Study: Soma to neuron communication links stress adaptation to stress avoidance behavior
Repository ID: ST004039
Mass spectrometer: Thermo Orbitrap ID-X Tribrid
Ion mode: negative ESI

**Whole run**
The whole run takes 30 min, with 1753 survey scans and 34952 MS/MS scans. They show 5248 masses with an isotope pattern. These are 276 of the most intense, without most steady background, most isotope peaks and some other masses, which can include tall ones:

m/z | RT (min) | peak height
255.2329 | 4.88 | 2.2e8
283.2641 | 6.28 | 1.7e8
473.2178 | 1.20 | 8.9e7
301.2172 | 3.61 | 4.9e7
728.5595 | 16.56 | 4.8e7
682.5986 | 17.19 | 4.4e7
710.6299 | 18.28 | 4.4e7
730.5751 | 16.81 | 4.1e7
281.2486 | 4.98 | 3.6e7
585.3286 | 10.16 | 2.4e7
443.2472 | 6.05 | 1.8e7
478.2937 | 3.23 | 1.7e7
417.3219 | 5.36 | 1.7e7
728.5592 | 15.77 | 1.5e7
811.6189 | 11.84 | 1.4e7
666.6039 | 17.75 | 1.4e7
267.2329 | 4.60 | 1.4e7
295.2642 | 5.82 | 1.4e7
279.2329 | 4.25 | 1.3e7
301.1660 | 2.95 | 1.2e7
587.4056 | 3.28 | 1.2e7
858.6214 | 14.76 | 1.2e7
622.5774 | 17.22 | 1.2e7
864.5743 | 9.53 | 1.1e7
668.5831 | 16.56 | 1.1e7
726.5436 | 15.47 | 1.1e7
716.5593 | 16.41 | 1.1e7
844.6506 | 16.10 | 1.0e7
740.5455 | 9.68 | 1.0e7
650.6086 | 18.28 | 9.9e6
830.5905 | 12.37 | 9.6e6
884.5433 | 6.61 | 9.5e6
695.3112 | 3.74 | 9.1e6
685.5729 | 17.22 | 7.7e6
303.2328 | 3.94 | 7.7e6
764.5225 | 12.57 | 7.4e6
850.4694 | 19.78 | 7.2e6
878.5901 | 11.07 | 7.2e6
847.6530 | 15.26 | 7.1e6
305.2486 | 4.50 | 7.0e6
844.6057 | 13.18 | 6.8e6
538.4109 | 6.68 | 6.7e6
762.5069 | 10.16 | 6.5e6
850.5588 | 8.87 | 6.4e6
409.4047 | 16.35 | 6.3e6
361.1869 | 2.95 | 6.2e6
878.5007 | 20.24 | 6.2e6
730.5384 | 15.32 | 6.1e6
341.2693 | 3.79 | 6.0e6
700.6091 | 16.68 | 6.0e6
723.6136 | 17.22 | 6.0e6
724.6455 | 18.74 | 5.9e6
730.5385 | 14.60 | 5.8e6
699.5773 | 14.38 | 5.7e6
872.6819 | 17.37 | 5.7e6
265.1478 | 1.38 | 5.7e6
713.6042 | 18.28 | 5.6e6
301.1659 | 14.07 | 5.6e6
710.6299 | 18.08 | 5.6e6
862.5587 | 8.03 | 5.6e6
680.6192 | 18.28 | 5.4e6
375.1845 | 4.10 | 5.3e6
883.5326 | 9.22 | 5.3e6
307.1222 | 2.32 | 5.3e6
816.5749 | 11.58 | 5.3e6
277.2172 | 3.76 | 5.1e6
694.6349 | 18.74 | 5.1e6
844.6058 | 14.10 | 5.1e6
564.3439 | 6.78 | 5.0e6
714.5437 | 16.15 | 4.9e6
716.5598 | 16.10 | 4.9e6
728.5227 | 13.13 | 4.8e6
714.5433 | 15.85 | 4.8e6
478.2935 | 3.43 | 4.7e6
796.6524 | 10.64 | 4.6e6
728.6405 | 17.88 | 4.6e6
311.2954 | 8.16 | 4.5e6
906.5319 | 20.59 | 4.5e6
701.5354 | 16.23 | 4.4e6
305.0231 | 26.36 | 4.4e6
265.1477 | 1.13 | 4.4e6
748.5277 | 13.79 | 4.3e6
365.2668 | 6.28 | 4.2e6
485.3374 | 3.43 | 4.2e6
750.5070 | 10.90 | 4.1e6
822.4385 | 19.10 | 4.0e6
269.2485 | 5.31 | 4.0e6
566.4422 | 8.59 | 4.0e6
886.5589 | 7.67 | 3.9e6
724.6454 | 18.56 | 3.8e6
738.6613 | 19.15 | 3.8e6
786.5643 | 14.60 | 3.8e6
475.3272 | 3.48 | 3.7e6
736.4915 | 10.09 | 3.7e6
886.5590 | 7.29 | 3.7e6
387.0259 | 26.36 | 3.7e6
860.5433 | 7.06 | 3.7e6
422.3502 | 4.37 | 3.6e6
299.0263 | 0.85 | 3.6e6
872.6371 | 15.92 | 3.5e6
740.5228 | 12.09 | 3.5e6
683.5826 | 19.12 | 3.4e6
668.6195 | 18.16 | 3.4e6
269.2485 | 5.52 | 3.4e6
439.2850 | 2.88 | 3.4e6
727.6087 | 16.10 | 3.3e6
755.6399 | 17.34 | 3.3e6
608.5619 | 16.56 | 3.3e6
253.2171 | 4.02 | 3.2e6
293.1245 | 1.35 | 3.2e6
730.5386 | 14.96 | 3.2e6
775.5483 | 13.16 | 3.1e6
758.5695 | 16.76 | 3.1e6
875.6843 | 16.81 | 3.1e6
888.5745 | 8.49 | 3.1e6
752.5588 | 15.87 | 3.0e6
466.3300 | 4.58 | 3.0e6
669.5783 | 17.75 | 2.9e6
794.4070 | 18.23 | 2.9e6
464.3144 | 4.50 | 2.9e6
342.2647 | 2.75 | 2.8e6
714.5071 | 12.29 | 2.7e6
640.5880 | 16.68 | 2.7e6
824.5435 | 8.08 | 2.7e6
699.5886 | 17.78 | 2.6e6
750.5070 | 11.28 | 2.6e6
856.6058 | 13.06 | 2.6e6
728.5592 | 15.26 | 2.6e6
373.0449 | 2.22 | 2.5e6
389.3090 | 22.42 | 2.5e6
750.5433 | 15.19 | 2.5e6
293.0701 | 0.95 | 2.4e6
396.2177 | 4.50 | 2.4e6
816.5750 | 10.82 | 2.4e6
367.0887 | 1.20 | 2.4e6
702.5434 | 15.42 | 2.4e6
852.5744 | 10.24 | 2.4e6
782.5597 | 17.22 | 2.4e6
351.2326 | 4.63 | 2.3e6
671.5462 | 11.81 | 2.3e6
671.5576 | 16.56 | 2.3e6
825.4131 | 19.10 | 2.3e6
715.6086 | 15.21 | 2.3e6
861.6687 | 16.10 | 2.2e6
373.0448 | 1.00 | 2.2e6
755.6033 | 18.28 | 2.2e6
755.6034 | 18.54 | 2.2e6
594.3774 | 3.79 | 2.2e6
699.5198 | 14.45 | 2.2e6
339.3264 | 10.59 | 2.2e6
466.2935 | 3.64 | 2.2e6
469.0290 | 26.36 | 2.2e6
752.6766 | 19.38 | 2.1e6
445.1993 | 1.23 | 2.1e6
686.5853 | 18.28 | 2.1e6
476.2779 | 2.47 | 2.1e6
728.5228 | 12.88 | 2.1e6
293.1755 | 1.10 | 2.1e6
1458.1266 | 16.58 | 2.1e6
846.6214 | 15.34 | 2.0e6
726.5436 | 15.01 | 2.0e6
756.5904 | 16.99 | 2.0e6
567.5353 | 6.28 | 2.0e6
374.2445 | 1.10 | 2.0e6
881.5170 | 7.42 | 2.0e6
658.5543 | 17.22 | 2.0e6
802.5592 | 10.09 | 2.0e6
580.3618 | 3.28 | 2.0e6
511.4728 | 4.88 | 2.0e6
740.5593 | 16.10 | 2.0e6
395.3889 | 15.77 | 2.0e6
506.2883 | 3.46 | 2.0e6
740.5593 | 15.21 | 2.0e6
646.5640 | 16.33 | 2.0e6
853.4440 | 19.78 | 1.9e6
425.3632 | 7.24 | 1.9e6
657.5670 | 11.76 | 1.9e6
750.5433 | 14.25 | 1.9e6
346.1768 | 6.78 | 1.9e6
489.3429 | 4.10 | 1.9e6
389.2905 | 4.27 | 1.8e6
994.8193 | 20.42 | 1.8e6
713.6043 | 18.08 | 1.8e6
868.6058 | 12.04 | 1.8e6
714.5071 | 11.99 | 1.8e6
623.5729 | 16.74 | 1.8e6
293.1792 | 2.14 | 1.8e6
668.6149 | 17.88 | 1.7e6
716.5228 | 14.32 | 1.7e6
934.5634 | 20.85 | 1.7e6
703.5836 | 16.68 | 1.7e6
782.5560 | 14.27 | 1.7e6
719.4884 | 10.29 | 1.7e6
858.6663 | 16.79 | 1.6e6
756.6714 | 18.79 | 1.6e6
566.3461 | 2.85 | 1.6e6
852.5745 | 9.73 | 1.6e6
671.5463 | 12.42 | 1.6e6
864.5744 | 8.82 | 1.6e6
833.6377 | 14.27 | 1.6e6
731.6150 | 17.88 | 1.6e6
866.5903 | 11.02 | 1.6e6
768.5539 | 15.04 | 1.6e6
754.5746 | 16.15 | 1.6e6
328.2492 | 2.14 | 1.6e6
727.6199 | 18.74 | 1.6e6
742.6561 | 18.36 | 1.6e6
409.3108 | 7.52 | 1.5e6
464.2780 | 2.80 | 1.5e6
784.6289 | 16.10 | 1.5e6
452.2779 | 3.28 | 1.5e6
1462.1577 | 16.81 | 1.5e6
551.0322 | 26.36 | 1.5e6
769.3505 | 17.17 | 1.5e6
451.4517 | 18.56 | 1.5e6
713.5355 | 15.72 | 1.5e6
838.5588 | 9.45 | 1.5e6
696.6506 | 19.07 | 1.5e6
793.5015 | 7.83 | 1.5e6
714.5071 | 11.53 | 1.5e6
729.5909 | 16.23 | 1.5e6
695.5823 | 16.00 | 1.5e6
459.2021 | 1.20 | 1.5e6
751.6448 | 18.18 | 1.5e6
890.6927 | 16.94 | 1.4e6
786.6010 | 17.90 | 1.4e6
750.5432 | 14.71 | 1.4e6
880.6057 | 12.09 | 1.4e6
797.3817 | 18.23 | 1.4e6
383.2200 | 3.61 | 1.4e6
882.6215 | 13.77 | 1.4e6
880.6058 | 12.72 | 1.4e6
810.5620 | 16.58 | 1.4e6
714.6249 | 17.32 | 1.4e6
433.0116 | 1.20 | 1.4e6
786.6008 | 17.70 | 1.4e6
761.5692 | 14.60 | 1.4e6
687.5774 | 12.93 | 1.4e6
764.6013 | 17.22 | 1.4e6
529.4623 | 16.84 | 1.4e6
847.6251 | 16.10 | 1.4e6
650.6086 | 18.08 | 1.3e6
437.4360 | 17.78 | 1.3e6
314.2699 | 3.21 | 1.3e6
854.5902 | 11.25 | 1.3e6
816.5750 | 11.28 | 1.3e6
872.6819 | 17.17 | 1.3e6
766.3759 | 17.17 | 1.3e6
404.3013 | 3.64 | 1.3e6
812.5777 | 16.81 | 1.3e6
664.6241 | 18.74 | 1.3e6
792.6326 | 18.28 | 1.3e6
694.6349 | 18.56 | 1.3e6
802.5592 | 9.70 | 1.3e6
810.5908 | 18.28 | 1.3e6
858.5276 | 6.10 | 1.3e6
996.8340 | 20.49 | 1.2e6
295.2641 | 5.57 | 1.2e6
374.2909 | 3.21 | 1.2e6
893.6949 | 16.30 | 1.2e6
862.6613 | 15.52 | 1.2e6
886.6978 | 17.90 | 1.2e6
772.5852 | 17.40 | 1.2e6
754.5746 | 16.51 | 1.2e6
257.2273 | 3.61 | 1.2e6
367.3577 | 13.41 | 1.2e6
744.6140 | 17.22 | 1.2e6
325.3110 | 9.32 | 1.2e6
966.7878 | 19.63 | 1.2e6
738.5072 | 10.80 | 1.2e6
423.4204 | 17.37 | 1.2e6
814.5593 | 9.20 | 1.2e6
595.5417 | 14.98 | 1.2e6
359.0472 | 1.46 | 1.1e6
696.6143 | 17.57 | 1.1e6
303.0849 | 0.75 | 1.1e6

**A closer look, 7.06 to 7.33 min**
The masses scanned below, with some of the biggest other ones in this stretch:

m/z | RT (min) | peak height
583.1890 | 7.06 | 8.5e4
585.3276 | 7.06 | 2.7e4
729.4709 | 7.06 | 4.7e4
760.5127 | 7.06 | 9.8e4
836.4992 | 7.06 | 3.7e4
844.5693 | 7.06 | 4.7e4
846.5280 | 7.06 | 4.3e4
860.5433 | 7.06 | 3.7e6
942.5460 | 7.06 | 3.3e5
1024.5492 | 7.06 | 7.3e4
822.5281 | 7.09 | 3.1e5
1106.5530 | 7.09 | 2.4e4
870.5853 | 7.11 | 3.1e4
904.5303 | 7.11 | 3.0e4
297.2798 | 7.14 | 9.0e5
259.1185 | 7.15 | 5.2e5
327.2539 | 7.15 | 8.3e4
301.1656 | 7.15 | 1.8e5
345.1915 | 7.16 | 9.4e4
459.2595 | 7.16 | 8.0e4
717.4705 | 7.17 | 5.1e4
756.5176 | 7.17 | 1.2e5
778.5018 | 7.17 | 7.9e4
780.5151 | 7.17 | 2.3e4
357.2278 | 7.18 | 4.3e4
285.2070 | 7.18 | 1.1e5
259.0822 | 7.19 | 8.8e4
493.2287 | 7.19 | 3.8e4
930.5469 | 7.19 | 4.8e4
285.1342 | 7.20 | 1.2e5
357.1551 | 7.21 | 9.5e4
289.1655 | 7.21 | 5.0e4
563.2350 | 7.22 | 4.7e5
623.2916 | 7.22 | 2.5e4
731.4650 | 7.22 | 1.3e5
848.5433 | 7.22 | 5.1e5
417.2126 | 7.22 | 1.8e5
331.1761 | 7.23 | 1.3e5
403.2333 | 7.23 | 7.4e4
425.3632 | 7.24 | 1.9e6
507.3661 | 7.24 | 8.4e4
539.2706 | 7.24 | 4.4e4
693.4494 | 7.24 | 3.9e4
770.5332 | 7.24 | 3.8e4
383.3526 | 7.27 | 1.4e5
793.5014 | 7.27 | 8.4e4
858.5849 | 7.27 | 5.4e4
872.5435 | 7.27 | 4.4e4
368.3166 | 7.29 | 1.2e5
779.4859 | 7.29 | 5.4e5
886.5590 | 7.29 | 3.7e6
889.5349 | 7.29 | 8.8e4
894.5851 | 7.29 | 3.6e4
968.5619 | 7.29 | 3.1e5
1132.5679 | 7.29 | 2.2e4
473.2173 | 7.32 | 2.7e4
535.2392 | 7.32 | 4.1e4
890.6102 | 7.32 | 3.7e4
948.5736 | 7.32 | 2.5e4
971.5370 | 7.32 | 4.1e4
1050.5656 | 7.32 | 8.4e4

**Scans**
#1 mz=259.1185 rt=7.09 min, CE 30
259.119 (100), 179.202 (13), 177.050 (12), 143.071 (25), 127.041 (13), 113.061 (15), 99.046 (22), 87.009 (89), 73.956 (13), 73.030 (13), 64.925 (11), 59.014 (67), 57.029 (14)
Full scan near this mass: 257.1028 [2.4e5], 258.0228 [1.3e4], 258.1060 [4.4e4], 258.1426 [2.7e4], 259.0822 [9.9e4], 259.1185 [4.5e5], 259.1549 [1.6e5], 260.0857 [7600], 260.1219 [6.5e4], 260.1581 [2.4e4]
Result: Composition C12H19O6-; not identified further.
Peak assignments: 259.119 = C12H19O6- precursor; 143.071 = C7H11O3-; 127.041 = C6H7O3-; 113.061 = C6H9O2-; 99.046 = C5H7O2-; 87.009 = C3H3O3-; 73.030 = C3H5O2-; 59.014 = C2H3O2-

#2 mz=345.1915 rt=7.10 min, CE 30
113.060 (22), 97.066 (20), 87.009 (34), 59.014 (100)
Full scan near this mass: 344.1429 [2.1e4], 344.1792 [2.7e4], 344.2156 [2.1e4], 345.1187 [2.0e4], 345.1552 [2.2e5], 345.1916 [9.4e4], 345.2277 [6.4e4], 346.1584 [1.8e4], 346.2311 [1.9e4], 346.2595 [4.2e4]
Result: Composition C17H29O7-; not identified further.
Peak assignments: 113.060 = C6H9O2-; 97.066 = C6H9O-; 87.009 = C3H3O3-; 59.014 = C2H3O2-

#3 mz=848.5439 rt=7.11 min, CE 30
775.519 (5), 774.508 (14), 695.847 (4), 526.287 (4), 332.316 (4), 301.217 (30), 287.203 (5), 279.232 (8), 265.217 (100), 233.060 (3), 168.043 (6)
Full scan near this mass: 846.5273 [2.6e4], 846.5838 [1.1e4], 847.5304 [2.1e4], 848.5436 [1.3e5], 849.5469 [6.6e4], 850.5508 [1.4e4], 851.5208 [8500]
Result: Lipid: PC 17:2_20:5 (C45H76NO8P, [M+CH3COO]-).
Peak assignments: 774.508 = C44H73NO8P-; 301.217 = C20H29O2-; 279.232 = C18H31O2-; 265.217 = C17H29O2-; 168.043 = C4H11NO4P-

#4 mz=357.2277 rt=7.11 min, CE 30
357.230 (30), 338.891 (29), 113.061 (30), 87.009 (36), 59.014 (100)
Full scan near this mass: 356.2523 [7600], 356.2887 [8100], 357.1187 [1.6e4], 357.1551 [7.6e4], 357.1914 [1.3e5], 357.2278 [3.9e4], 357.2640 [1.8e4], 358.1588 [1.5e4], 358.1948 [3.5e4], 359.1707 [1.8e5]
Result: Composition C19H33O6-; not identified further.
Peak assignments: 357.230 = C19H33O6- precursor; 113.061 = C6H9O2-; 87.009 = C3H3O3-; 59.014 = C2H3O2-

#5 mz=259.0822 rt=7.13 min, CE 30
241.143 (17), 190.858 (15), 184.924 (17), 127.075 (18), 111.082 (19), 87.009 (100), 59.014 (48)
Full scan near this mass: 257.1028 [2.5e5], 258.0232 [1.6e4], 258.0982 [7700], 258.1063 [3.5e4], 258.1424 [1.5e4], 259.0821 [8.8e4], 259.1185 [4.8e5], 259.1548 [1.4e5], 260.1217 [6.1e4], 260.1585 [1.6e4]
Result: Composition C11H15O7-; not identified further.
Peak assignments: 111.082 = C7H11O-; 87.009 = C3H3O3-; 59.014 = C2H3O2-

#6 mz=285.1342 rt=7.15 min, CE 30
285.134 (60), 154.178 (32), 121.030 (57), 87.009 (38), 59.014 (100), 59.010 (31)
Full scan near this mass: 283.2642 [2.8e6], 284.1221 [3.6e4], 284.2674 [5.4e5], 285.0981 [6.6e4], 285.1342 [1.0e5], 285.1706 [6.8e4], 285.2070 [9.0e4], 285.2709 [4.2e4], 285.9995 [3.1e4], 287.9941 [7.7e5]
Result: Tentative composition C14H21O6-. The spectrum may be mixed.
Peak assignments: 285.134 = C14H21O6- precursor; 121.030 = C7H5O2-; 87.009 = C3H3O3-; 59.014 = C2H3O2-

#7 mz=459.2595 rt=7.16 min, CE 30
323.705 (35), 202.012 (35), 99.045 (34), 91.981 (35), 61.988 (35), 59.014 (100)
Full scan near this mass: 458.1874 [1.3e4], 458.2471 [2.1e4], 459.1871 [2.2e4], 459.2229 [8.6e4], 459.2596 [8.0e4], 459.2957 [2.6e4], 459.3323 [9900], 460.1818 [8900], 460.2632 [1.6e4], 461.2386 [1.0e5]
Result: Tentative composition C23H39O9-. A better scan would help confirm this. The spectrum may be mixed.
Peak assignments: 202.012 = C7H6O7-•; 99.045 = C5H7O2-; 59.014 = C2H3O2-

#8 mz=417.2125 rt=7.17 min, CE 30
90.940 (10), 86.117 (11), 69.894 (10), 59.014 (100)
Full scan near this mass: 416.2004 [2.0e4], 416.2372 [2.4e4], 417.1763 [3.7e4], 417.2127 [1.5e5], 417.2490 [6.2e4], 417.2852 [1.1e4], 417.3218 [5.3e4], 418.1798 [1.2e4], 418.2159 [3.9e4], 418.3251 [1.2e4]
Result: Tentative composition C20H33O9-. The spectrum may be mixed.
Peak assignments: 59.014 = C2H3O2-

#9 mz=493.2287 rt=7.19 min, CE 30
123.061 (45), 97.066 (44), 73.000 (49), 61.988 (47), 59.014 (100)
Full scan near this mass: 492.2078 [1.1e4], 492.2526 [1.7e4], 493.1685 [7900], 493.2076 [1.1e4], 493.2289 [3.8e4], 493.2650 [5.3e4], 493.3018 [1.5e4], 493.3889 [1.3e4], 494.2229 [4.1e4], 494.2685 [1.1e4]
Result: Composition C22H37O12-; not identified further. Another ion of the same compound would help confirm this.
Peak assignments: 97.066 = C6H9O-; 59.014 = C2H3O2-

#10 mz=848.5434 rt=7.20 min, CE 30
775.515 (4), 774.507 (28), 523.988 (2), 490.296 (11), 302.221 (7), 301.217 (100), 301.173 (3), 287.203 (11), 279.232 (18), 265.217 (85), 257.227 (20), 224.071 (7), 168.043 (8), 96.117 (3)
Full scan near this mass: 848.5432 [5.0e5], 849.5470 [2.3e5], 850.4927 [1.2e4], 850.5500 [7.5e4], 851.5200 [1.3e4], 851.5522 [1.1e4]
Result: PC 17:2_20:5, C45H76NO8P, [M+CH3COO]-; phosphatidylcholine by its class-specific fragments. Chain lengths come from the fragments; sn-positions and double-bond positions are open.
Peak assignments: 774.507 = C44H73NO8P-; 301.217 = C20H29O2-; 265.217 = C17H29O2-; 257.227 = C19H29-; 224.071 = C14H10NO2-; 168.043 = C4H11NO4P-

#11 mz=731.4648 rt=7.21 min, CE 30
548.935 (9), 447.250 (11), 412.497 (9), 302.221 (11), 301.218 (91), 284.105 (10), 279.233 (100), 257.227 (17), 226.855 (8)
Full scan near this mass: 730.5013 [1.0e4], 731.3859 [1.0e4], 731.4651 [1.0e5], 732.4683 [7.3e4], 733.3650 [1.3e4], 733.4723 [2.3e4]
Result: Likely formula C42H69O8P ([M-H]-, ion C42H68O8P-). Likely class: Glycerophospholipids.
Ranked candidates for C42H69O8P [M-H]-: CCC=CCC=CCC=CCC=CCC=CCCCC(=O)OC(COC(=O)CCCCCCCC=CCC=CCCCCC)COP(=O)(O)OC (0.46); CCC=CCC=CCC=CCC=CCC=CCCCC(=O)OCC(COP(=O)(O)OC)OC(=O)CCCCCCCC=CCC=CCCCCC (in silico) (0.06); something else (0.48)
Peak assignments: 301.218 = C20H29O2-; 279.233 = C18H31O2-; 257.227 = C19H29-

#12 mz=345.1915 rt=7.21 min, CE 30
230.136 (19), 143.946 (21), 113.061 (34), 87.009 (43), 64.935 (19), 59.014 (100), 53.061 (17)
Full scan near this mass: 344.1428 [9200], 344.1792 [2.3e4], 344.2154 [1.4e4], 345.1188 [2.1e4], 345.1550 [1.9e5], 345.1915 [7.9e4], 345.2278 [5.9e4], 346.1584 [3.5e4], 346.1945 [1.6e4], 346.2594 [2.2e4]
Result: Composition C17H29O7-; not identified further.
Peak assignments: 113.061 = C6H9O2-; 87.009 = C3H3O3-; 59.014 = C2H3O2-

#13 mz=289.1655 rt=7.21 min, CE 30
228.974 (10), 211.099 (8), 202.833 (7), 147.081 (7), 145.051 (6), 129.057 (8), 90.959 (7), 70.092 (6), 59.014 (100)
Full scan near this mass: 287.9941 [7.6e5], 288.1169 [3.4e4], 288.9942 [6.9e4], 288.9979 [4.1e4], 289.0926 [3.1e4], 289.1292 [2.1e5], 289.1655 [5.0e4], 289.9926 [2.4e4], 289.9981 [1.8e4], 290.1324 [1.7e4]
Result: Likely formula C14H26O6 ([M-H]-, ion C14H25O6-).
Peak assignments: 147.081 = C10H11O-; 145.051 = C6H9O4-; 129.057 = C6H9O3-; 59.014 = C2H3O2-

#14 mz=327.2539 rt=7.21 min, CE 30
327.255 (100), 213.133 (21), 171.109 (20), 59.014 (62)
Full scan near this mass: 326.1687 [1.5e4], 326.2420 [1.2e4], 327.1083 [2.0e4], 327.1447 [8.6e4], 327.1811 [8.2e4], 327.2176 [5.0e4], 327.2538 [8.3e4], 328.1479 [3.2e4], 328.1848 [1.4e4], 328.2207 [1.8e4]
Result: Composition C19H35O4-; not identified further.
Peak assignments: 327.255 = C19H35O4- precursor; 59.014 = C2H3O2-

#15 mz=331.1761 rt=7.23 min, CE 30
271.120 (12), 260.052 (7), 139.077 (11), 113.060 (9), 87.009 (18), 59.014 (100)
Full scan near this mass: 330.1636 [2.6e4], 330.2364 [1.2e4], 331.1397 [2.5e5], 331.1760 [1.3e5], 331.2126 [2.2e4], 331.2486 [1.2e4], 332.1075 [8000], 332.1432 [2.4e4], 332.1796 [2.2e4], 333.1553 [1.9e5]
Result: Composition C16H27O7-; not identified further.
Peak assignments: 139.077 = C8H11O2-; 113.060 = C6H9O2-; 87.009 = C3H3O3-; 59.014 = C2H3O2-

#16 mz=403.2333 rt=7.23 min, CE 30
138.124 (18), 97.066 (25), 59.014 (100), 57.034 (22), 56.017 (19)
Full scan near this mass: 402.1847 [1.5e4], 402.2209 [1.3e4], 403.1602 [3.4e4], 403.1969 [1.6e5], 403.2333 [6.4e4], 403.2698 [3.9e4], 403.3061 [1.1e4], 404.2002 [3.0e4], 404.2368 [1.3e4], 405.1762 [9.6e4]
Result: Composition C20H35O8-; not identified further.
Peak assignments: 97.066 = C6H9O-; 59.014 = C2H3O2-; 57.034 = C3H5O-

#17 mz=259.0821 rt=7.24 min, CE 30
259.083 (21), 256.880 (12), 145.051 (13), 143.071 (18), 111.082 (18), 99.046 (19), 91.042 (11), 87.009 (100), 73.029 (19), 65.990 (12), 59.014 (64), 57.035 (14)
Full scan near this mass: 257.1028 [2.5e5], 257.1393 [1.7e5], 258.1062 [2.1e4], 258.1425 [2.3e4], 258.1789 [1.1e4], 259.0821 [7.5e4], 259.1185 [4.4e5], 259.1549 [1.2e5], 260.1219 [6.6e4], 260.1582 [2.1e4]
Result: Composition C11H15O7-; not identified further.
Peak assignments: 259.083 = C11H15O7- precursor; 145.051 = C6H9O4-; 143.071 = C7H11O3-; 111.082 = C7H11O-; 99.046 = C5H7O2-; 87.009 = C3H3O3-; 73.029 = C3H5O2-; 59.014 = C2H3O2-; 57.035 = C3H5O-

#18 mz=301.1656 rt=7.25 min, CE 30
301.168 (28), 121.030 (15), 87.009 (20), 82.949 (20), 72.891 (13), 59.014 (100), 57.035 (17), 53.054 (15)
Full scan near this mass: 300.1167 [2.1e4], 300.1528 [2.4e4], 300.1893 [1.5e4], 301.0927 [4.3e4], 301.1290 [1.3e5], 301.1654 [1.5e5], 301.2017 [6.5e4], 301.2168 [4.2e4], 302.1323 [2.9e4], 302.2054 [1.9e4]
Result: Composition C15H25O6-; not identified further.
Peak assignments: 301.168 = C15H25O6- precursor; 121.030 = C7H5O2-; 87.009 = C3H3O3-; 59.014 = C2H3O2-; 57.035 = C3H5O-

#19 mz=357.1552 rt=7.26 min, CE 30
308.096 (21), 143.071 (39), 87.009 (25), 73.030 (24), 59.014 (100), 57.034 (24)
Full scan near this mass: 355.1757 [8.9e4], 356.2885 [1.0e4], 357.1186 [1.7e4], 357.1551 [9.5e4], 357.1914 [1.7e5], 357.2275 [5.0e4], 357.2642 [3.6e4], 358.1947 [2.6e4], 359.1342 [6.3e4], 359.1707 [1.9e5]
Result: Composition C17H25O8-; not identified further.
Peak assignments: 143.071 = C7H11O3-; 87.009 = C3H3O3-; 73.030 = C3H5O2-; 59.014 = C2H3O2-; 57.034 = C3H5O-

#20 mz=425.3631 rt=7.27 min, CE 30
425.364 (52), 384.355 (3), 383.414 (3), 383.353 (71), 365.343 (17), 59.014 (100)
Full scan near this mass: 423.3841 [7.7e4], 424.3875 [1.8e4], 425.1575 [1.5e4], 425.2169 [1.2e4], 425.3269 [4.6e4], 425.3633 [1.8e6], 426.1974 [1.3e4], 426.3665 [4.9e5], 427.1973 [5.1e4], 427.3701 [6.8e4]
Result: Composition C26H49O4-; not identified further. Likely class: Fatty Acyls.
Peak assignments: 425.364 = C26H49O4- precursor; 383.353 = C24H47O3-; 365.343 = C24H45O2-; 59.014 = C2H3O2-

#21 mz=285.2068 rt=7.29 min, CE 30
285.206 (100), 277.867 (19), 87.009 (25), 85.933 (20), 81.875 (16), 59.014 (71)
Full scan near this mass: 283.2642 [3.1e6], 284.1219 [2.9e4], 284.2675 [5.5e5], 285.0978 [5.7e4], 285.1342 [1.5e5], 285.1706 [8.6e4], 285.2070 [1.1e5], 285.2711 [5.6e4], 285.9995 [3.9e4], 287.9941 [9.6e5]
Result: Composition C16H29O4-; not identified further.
Peak assignments: 285.206 = C16H29O4- precursor; 87.009 = C3H3O3-; 59.014 = C2H3O2-

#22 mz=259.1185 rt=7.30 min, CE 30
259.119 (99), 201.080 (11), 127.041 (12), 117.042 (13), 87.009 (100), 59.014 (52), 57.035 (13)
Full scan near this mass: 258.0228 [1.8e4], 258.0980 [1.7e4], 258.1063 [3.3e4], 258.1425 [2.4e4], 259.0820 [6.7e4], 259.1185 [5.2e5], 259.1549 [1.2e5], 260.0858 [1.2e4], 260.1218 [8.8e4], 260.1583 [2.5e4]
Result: Composition C12H19O6-; not identified further.
Peak assignments: 259.119 = C12H19O6- precursor; 87.009 = C3H3O3-; 59.014 = C2H3O2-; 57.035 = C3H5O-

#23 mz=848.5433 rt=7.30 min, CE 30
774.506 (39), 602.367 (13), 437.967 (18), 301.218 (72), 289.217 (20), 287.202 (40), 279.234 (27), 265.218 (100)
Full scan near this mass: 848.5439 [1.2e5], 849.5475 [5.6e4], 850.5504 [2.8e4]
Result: Fragments are those of a phosphatidylcholine. Mass fits PC 37:7, C45H76NO8P, as [M+CH3COO]-.
Peak assignments: 774.506 = C44H73NO8P-; 289.217 = C19H29O2-; 287.202 = C19H27O2-; 279.234 = C18H31O2-

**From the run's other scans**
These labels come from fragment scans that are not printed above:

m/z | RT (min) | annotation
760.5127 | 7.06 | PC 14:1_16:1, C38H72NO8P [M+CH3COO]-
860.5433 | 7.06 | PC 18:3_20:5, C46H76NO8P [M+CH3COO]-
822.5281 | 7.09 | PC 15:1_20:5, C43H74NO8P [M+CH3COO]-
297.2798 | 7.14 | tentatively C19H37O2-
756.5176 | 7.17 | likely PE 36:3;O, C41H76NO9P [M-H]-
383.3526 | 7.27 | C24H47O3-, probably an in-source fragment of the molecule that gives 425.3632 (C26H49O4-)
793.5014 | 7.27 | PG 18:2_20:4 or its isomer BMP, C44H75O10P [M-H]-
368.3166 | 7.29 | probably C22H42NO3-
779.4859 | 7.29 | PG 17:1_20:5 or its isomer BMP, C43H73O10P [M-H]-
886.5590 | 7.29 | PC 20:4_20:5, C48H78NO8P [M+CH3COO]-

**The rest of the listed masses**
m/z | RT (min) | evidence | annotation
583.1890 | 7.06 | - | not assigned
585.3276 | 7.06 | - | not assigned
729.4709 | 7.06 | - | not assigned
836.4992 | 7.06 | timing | probably [M+Cl]- of the molecule that gives 860.5433 (PC 18:3_20:5)
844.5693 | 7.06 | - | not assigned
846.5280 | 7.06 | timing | probably [M+HCOO]- of the molecule that gives 860.5433 (PC 18:3_20:5)
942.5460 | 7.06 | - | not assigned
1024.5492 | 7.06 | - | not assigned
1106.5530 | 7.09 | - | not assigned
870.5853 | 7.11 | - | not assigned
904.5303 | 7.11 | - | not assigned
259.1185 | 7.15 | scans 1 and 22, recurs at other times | C12H19O6- (perhaps background, or a peak's tail)
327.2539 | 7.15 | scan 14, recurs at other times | C19H35O4- (perhaps background, or a peak's tail)
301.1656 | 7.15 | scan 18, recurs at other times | C15H25O6- (perhaps background, or a peak's tail)
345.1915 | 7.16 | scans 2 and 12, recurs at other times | C17H29O7- (perhaps background, or a peak's tail)
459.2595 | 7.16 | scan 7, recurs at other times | tentatively C23H39O9- (the spectrum may be mixed) (perhaps background, or a peak's tail)
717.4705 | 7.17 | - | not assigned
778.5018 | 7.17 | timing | probably [M+Na-2H]- of the molecule that gives 756.5176 (likely PE 36:3;O)
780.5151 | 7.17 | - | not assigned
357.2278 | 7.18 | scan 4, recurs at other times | C19H33O6- (perhaps background, or a peak's tail)
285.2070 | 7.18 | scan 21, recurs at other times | C16H29O4- (perhaps background, or a peak's tail)
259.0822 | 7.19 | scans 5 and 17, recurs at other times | C11H15O7- (perhaps background, or a peak's tail)
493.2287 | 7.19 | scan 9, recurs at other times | probably C22H37O12- (perhaps background, or a peak's tail)
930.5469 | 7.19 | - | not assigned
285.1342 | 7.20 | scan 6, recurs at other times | tentatively C14H21O6- (the spectrum may be mixed) (perhaps background, or a peak's tail)
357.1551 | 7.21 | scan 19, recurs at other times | C17H25O8- (perhaps background, or a peak's tail)
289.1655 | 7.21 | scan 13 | probably C14H26O6 [M-H]-
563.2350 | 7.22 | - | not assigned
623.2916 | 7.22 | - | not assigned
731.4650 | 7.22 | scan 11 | probably C42H69O8P [M-H]-
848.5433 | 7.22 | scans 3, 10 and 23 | PC 17:2_20:5, C45H76NO8P [M+CH3COO]-
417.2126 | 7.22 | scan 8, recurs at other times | tentatively C20H33O9- (the spectrum may be mixed) (perhaps background, or a peak's tail)
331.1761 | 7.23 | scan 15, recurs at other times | C16H27O7- (perhaps background, or a peak's tail)
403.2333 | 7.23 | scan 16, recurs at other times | C20H35O8- (perhaps background, or a peak's tail)
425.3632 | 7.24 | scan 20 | C26H49O4-
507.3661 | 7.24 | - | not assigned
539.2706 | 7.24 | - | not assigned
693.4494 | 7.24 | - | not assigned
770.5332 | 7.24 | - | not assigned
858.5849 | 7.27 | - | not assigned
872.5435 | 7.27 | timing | probably [M+HCOO]- of the molecule that gives 886.5590 (PC 20:4_20:5)
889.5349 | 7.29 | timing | probably [M+NO3]- of the molecule that gives 886.5590 (PC 20:4_20:5)
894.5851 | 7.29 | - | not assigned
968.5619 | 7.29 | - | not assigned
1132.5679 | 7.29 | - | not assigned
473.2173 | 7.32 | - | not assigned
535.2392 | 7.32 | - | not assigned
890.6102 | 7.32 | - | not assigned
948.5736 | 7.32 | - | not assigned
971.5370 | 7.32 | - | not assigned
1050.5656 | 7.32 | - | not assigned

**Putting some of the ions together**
- At 7.06 min, 3 masses probably come from one molecule, PC 18:3_20:5 (C46H76NO8P): 860.5433 [M+CH3COO]-, 846.5280 [M+HCOO]- and 836.4992 [M+Cl]-.
- At 7.17 min, 2 masses probably come from one molecule, likely PE 36:3;O (C41H76NO9P): 756.5176 [M-H]- and 778.5018 [M+Na-2H]-.
- At 7.29 min, 3 masses probably come from one molecule, PC 20:4_20:5 (C48H78NO8P): 886.5590 [M+CH3COO]-, 872.5435 [M+HCOO]- and 889.5349 [M+NO3]-.